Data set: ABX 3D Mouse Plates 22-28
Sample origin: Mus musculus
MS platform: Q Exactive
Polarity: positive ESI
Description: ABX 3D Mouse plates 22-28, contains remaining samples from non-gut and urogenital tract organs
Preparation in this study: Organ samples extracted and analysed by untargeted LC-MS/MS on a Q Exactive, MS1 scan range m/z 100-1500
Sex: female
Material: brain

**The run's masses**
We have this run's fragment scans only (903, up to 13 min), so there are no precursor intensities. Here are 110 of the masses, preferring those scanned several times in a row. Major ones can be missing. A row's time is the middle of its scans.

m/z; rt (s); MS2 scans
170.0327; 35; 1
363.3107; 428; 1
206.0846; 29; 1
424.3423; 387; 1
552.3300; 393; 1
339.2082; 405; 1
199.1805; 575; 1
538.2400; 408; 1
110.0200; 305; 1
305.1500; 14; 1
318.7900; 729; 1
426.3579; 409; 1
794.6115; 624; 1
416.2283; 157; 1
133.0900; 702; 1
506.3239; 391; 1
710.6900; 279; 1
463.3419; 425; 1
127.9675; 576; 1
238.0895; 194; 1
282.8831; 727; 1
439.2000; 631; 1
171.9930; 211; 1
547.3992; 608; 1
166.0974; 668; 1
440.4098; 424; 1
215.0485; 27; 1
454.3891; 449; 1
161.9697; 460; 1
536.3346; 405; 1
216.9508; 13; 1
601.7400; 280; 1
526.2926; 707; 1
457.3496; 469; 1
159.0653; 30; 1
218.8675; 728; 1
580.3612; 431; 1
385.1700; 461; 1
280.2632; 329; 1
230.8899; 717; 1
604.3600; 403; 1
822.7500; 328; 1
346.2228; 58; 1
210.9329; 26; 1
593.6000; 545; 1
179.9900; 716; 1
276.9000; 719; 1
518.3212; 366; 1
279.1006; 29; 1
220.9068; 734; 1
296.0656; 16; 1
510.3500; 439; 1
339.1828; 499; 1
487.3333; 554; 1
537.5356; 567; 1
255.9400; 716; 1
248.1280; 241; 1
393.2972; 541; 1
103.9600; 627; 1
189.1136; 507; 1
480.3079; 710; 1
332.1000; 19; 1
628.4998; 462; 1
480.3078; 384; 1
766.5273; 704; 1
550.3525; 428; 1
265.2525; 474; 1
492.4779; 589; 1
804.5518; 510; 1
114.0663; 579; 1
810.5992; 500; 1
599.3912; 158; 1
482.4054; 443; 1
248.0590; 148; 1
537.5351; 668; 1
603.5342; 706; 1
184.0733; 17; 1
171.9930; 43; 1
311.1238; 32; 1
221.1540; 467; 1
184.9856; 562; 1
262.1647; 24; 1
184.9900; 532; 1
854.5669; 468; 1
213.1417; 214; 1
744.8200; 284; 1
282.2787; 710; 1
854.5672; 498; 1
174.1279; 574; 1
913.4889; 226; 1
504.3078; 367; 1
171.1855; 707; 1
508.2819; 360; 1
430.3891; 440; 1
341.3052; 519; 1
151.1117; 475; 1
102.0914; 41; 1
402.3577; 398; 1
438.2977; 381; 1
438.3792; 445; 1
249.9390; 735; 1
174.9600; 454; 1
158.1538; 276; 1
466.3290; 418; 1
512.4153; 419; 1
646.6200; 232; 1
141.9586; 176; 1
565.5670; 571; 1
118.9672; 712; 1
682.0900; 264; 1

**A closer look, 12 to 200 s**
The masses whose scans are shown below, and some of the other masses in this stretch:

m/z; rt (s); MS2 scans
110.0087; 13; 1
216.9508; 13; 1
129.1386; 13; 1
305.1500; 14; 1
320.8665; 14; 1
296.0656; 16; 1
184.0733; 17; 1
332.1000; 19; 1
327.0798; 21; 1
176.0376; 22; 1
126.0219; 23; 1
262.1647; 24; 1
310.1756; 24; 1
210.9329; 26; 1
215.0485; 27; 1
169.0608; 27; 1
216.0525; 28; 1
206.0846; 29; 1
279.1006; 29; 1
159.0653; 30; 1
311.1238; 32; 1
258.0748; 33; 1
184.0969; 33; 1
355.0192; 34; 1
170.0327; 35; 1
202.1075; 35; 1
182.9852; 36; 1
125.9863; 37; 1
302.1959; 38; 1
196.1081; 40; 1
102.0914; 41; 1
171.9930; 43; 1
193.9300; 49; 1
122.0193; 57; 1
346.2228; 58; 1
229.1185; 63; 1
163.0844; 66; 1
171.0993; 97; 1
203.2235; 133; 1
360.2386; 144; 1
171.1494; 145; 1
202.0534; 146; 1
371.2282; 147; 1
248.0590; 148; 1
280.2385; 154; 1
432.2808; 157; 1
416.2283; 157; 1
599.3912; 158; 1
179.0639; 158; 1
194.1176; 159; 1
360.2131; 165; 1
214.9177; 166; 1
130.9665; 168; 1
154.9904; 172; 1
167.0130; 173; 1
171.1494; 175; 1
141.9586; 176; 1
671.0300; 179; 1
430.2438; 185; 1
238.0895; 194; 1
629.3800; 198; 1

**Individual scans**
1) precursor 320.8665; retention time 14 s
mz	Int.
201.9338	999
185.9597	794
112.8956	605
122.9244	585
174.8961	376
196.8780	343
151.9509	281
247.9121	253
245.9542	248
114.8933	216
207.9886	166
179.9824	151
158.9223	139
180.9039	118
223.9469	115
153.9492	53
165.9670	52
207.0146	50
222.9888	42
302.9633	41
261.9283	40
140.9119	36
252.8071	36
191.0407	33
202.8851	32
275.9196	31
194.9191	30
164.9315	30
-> Reads as inorganic or metal-containing ion. Estimated probability 0.80.

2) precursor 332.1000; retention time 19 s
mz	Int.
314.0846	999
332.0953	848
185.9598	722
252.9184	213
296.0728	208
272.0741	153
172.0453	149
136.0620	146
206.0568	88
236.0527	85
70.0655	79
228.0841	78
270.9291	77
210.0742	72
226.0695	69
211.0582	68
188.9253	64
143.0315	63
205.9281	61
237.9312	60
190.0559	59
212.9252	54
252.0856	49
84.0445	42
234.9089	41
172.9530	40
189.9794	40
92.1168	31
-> Fragments with one fitting formula: 136.0620 C5H6N5+, 70.0655 C4H8N+.

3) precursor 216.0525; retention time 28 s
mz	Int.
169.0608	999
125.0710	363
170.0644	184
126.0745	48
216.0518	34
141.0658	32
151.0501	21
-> Tentative composition C8H11N2O3S+. What was isolated is the M+1 isotope of that ion. Estimated probability 0.77.

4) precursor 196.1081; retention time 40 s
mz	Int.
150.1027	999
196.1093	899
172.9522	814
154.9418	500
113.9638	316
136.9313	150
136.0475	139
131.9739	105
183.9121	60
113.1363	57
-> C9H14N3O2+; most likely C9H13N3O2 as [M+H]+. No structure assigned.

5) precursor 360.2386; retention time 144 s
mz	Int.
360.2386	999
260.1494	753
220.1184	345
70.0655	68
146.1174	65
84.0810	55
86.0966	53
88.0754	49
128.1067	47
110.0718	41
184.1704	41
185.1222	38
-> C18H34NO6+; most likely C18H33NO6 as [M+H]+. No structure assigned. Estimated probability 0.89. Likely class: Fatty Acyls. A better scan would help confirm this.
Peaks: 70.0655: C4H8N+ | 84.0810: C5H10N+ | 86.0966: C5H12N+ | 88.0754: C4H10NO+ | 128.1067: C7H14NO+ | 146.1174: C7H16NO2+ | 184.1704: C11H22NO+ | 220.1184: C9H18NO5+ | 260.1494: C12H22NO5+ | 360.2386: precursor
Ranked candidates for C18H33NO6 [M+H]+: COC(=O)CCC(=O)OCCOCCN1C(C)(C)CC(O)CC1(C)C (in silico) (0.10) | COC(=O)CCC(=O)OC1CC(C)(C)N(OCC(C)(C)O)C(C)(C)C1 (0.06) | something else (0.84)

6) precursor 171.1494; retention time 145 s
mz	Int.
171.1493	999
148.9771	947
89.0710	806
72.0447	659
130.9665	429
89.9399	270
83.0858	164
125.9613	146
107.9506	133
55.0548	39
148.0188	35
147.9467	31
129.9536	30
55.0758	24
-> Tentative composition C9H19N2O+.

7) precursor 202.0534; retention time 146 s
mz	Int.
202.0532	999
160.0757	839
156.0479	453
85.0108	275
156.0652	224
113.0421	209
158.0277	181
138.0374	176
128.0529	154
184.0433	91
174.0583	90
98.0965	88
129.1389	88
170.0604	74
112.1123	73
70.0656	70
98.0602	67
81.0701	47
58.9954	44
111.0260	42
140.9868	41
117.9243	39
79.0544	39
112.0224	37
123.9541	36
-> Tentative composition C8H12NO3S+. The call may need more than this one scan. Estimated probability 0.77.
Peaks: 58.9954: C2H3S+ | 70.0656: C4H8N+ | 79.0544: C6H7+ | 81.0701: C6H9+ | 85.0108: C4H5S+ | 98.0602: C5H8NO+ | 98.0965: C6H12N+ | 111.0260: C6H7S+ loss of C2H5NO3 | 112.0224: C5H6NS+ loss of C3H6O3 | 113.0421: C6H9S+ loss of C2H3NO3 | 128.0529: C6H10NS+ loss of C2H2O3 | 138.0374: C7H8NS+ loss of CH2O2 + H2O | 156.0479: C7H10NOS+ loss of CH2O2 | 156.0652: C7H10NO3+ loss of CH2S | 158.0277: C6H8NO2S+ loss of C2H4O | 174.0583: C7H12NO2S+ loss of CO | 184.0433: C8H10NO2S+ loss of H2O | 202.0532: precursor

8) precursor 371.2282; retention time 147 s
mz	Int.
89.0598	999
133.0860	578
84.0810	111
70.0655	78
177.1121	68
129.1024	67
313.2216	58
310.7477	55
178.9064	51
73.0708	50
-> Fragments with one fitting formula: 133.0860 C6H13O3+, 129.1024 C6H13N2O+, 89.0598 C4H9O2+, 84.0810 C5H10N+, 70.0655 C4H8N+. Commonly read as 133.0860 (polyethylene glycol unit), 89.0598 (polyethylene glycol unit), though other structures fit. Candidate ion formulas, none certain: C17H31N4O5+, score 0.15.

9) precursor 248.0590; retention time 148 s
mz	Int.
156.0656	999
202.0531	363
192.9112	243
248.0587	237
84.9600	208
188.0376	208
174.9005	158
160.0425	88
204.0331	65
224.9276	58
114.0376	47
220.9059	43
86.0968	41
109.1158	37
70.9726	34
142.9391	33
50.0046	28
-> Losses from the precursor: CH2O2 to 202.0531, C2H4O2 to 188.0376. Candidate ion formulas, none certain: C9H14NO5S+, score 0.79. If right, neutral C9H13NO5S, [M+H]+. Assuming C9H14NO5S+: fragments: 204.0331 C7H10NO4S+, 202.0531 C8H12NO3S+, 188.0376 C7H10NO3S+, 160.0425 C6H10NO2S+, 156.0656 C7H10NO3+, 114.0376 C5H8NS+, 86.0968 C5H12N+.

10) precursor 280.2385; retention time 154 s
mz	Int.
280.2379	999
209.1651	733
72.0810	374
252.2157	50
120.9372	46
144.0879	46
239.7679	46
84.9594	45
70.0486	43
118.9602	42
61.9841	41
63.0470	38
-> C16H30N3O+; most likely C16H29N3O as [M+H]+. No structure assigned. A better scan would help confirm this. Estimated probability 0.85.
Peaks: 72.0810: C4H10N+ | 209.1651: C12H21N2O+ loss of C4H9N | 280.2379: precursor

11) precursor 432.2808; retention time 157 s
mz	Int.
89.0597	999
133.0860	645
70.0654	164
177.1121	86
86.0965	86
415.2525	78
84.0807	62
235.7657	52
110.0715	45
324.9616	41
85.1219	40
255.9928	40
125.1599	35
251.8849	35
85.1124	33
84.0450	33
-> Likely Nonaethylene glycol, OCCOCCOCCOCCOCCOCCOCCOCCOCCO (C18H38O10, [M+NH4]+). Estimated probability 0.84. Likely class: Organooxygen compounds.
Peaks: 89.0597: C4H9O2+ from *CCOCCO | 133.0860: C6H13O3+ from *CCOCCOCCO | 177.1121: C8H17O4+ from *CCOCCOCCOCCO
Ranked candidates for C18H38O10 [M+NH4]+: Nonaethylene glycol, OCCOCCOCCOCCOCCOCCOCCOCCOCCO (0.84) | something else (0.16)

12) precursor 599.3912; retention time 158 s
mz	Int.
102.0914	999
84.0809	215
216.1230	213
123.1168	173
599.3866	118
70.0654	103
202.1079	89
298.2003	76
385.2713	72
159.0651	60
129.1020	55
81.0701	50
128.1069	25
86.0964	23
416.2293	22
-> Fragments with one fitting formula: 159.0651 C7H11O4+, 129.1020 C6H13N2O+, 123.1168 C9H15+, 102.0914 C5H12NO+, 84.0809 C5H10N+, 70.0654 C4H8N+. Commonly read as 84.0809 (lysine or pipecolate immonium), though other structures fit. Candidate ion formulas, none certain: C32H51N6O5+, score 0.12.

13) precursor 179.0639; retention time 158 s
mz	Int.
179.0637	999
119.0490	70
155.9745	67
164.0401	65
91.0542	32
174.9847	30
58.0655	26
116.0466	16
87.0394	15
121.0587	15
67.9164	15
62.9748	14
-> Fragments with one fitting formula: 91.0542 C7H7+. Commonly read as 91.0542 (benzyl or tropylium), though other structures fit.

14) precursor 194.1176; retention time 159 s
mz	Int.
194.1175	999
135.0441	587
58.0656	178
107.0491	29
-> [M]+ of C11H16NO2; best candidate, uncertain: (4-carboxyphenyl)methyl-trimethylazanium, C[N+](C)(C)Cc1ccc(C(=O)O)cc1. Estimated probability 0.58.
Peaks: 58.0656: C3H8N+ | 107.0491: C7H7O+ loss of C4H9NO | 135.0441: C8H7O2+ loss of C3H9N | 194.1175: precursor
Ranked candidates for C11H16NO2 [M]+: (4-carboxyphenyl)methyl-trimethylazanium, C[N+](C)(C)Cc1ccc(C(=O)O)cc1 (0.58) | (3-carboxyphenyl)methyl-trimethylazanium, C[N+](C)(C)Cc1cccc(C(=O)O)c1 (0.06) | something else (0.36)

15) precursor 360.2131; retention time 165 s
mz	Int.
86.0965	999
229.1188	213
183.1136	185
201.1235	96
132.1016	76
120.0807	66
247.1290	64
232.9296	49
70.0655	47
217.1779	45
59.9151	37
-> C16H30N3O6+; most likely C16H29N3O6 as [M+H]+. No structure assigned. Estimated probability 0.98.
Peaks: 70.0655: C4H8N+ | 86.0965: C5H12N+ | 120.0807: C8H10N+ | 132.1016: C6H14NO2+ | 183.1136: C9H15N2O2+ | 201.1235: C9H17N2O3+ | 229.1188: C10H17N2O4+ | 247.1290: C10H19N2O5+
Ranked candidates for C16H29N3O6 [M+H]+: Ile-Asp-Ile, CCC(C)C(N)C(=O)NC(CC(=O)O)C(=O)NC(C(=O)O)C(C)CC (0.13) | Leu-Asp-Ile, CCC(C)C(NC(=O)C(CC(=O)O)NC(=O)C(N)CC(C)C)C(=O)O (0.08) | Ile-Asp-Leu, CCC(C)C(N)C(=O)NC(CC(=O)O)C(=O)NC(CC(C)C)C(=O)O (0.06) | Leu-Asp-Leu, CC(C)CC(N)C(=O)NC(CC(=O)O)C(=O)NC(CC(C)C)C(=O)O (0.06) | something else (0.67)

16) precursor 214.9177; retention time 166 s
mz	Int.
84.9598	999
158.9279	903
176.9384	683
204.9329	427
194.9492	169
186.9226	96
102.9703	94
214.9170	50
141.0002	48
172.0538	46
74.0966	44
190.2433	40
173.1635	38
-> Reads as inorganic or metal-containing ion. Estimated probability 0.80.

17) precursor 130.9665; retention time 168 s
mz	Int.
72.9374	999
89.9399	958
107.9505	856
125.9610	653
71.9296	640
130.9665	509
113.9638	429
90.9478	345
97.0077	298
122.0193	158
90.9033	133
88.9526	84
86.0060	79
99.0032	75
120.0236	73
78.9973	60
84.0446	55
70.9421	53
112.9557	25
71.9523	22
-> Probably not a sample metabolite as such: iron adduct ion, FeC2H5NO2+. Estimated probability 0.97.

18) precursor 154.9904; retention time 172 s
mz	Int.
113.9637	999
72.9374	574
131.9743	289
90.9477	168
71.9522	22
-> Reads as inorganic or metal-containing ion. Estimated probability 0.80.

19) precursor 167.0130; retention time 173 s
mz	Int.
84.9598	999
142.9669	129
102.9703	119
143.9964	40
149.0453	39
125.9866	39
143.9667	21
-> Probably not a sample metabolite as such: calcium adduct ion, CaC5H7N2O2+. Estimated probability 0.86.

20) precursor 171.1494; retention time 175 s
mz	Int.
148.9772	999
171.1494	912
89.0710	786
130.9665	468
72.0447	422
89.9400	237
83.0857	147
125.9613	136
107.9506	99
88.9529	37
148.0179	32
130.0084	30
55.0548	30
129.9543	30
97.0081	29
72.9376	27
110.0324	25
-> Tentative composition C9H19N2O+.

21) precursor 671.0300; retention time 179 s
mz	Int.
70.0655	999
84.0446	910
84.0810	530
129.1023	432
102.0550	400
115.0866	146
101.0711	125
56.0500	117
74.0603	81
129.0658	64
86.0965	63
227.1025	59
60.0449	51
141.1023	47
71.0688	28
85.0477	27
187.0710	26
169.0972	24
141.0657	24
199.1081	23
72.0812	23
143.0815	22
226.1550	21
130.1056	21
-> Fragments with one fitting formula: 129.1023 C6H13N2O+, 129.0658 C5H9N2O2+, 115.0866 C5H11N2O+, 102.0550 C4H8NO2+, 101.0711 C4H9N2O+, 86.0965 C5H12N+, 84.0810 C5H10N+, 84.0446 C4H6NO+, 74.0603 C3H8NO+, 70.0655 C4H8N+, 60.0449 C2H6NO+, 56.0500 C3H6N+. Commonly read as 84.0810 (lysine or pipecolate immonium), 84.0446 (glutamate or glutamine fragment), 70.0655 (proline immonium), though other structures fit.

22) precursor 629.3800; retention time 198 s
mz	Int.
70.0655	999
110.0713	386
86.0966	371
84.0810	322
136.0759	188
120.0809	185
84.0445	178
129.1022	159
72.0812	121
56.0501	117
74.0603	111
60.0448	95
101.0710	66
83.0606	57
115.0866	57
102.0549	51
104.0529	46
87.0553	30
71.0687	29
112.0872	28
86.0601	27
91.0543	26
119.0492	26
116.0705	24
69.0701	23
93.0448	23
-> Fragments with one fitting formula: 136.0759 C8H10NO+, 129.1022 C6H13N2O+, 120.0809 C8H10N+, 115.0866 C5H11N2O+, 110.0713 C5H8N3+, 102.0549 C4H8NO2+, 101.0710 C4H9N2O+, 86.0966 C5H12N+, 84.0810 C5H10N+, 84.0445 C4H6NO+, 83.0606 C4H7N2+, 74.0603 C3H8NO+, 72.0812 C4H10N+, 70.0655 C4H8N+, 60.0448 C2H6NO+. Commonly read as 136.0759 (tyrosine immonium), 120.0809 (phenylalanine immonium), 110.0713 (histidine immonium), though other structures fit.

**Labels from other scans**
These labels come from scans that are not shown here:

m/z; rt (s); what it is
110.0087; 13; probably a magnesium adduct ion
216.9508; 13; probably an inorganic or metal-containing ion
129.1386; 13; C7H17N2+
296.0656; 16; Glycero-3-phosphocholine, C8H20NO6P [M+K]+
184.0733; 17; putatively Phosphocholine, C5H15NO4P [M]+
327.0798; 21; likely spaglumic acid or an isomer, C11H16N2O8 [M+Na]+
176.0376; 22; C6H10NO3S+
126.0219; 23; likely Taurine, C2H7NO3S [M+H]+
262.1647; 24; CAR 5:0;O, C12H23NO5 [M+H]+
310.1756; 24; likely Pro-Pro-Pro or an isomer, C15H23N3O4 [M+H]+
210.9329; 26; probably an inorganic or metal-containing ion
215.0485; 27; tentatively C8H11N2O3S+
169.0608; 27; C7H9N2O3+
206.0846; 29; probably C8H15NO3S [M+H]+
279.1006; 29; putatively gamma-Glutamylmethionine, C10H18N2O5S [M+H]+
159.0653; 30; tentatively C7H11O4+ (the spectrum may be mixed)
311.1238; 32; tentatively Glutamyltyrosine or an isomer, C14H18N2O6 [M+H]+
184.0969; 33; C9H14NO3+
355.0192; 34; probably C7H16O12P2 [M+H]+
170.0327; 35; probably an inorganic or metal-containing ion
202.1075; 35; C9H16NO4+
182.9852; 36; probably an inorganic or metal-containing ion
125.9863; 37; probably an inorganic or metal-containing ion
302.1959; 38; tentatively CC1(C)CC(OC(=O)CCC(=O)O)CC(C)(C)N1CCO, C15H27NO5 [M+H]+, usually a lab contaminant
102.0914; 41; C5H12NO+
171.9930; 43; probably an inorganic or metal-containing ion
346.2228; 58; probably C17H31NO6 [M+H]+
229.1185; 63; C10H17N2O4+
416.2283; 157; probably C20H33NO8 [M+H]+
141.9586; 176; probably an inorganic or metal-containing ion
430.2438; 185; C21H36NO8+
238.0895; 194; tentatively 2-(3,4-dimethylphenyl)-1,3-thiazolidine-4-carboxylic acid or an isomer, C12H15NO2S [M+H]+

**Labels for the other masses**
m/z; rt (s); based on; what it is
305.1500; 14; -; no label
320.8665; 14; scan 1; probably an inorganic or metal-containing ion
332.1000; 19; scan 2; no label
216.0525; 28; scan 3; perhaps an isotope peak of C8H11N2O3S+
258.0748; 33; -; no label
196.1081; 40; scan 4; probably C9H13N3O2 [M+H]+
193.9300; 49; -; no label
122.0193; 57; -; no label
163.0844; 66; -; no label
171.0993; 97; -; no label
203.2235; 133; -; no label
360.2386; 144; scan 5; probably C18H33NO6 [M+H]+
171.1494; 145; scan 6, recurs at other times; tentatively C9H19N2O+ (perhaps background, or a peak's tail)
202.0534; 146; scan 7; tentatively C8H12NO3S+
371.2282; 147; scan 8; no label
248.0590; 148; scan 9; no label
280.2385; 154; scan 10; probably C16H29N3O [M+H]+
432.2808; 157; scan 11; likely Nonaethylene glycol, C18H38O10 [M+NH4]+, usually a lab contaminant
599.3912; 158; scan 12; no label
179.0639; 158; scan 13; no label
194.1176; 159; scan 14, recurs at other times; tentatively (4-carboxyphenyl)methyl-trimethylazanium, C11H16NO2 [M]+, usually a lab contaminant (perhaps background, or a peak's tail)
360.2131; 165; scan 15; probably C16H29N3O6 [M+H]+
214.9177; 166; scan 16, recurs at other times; probably an inorganic or metal-containing ion (perhaps background, or a peak's tail)
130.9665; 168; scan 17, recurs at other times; probably an iron adduct ion (perhaps background, or a peak's tail)
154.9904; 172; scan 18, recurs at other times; probably an inorganic or metal-containing ion (perhaps background, or a peak's tail)
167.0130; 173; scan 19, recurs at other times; probably a calcium adduct ion (perhaps background, or a peak's tail)
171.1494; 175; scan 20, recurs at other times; tentatively C9H19N2O+ (perhaps background, or a peak's tail)
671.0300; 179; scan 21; no label
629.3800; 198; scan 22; no label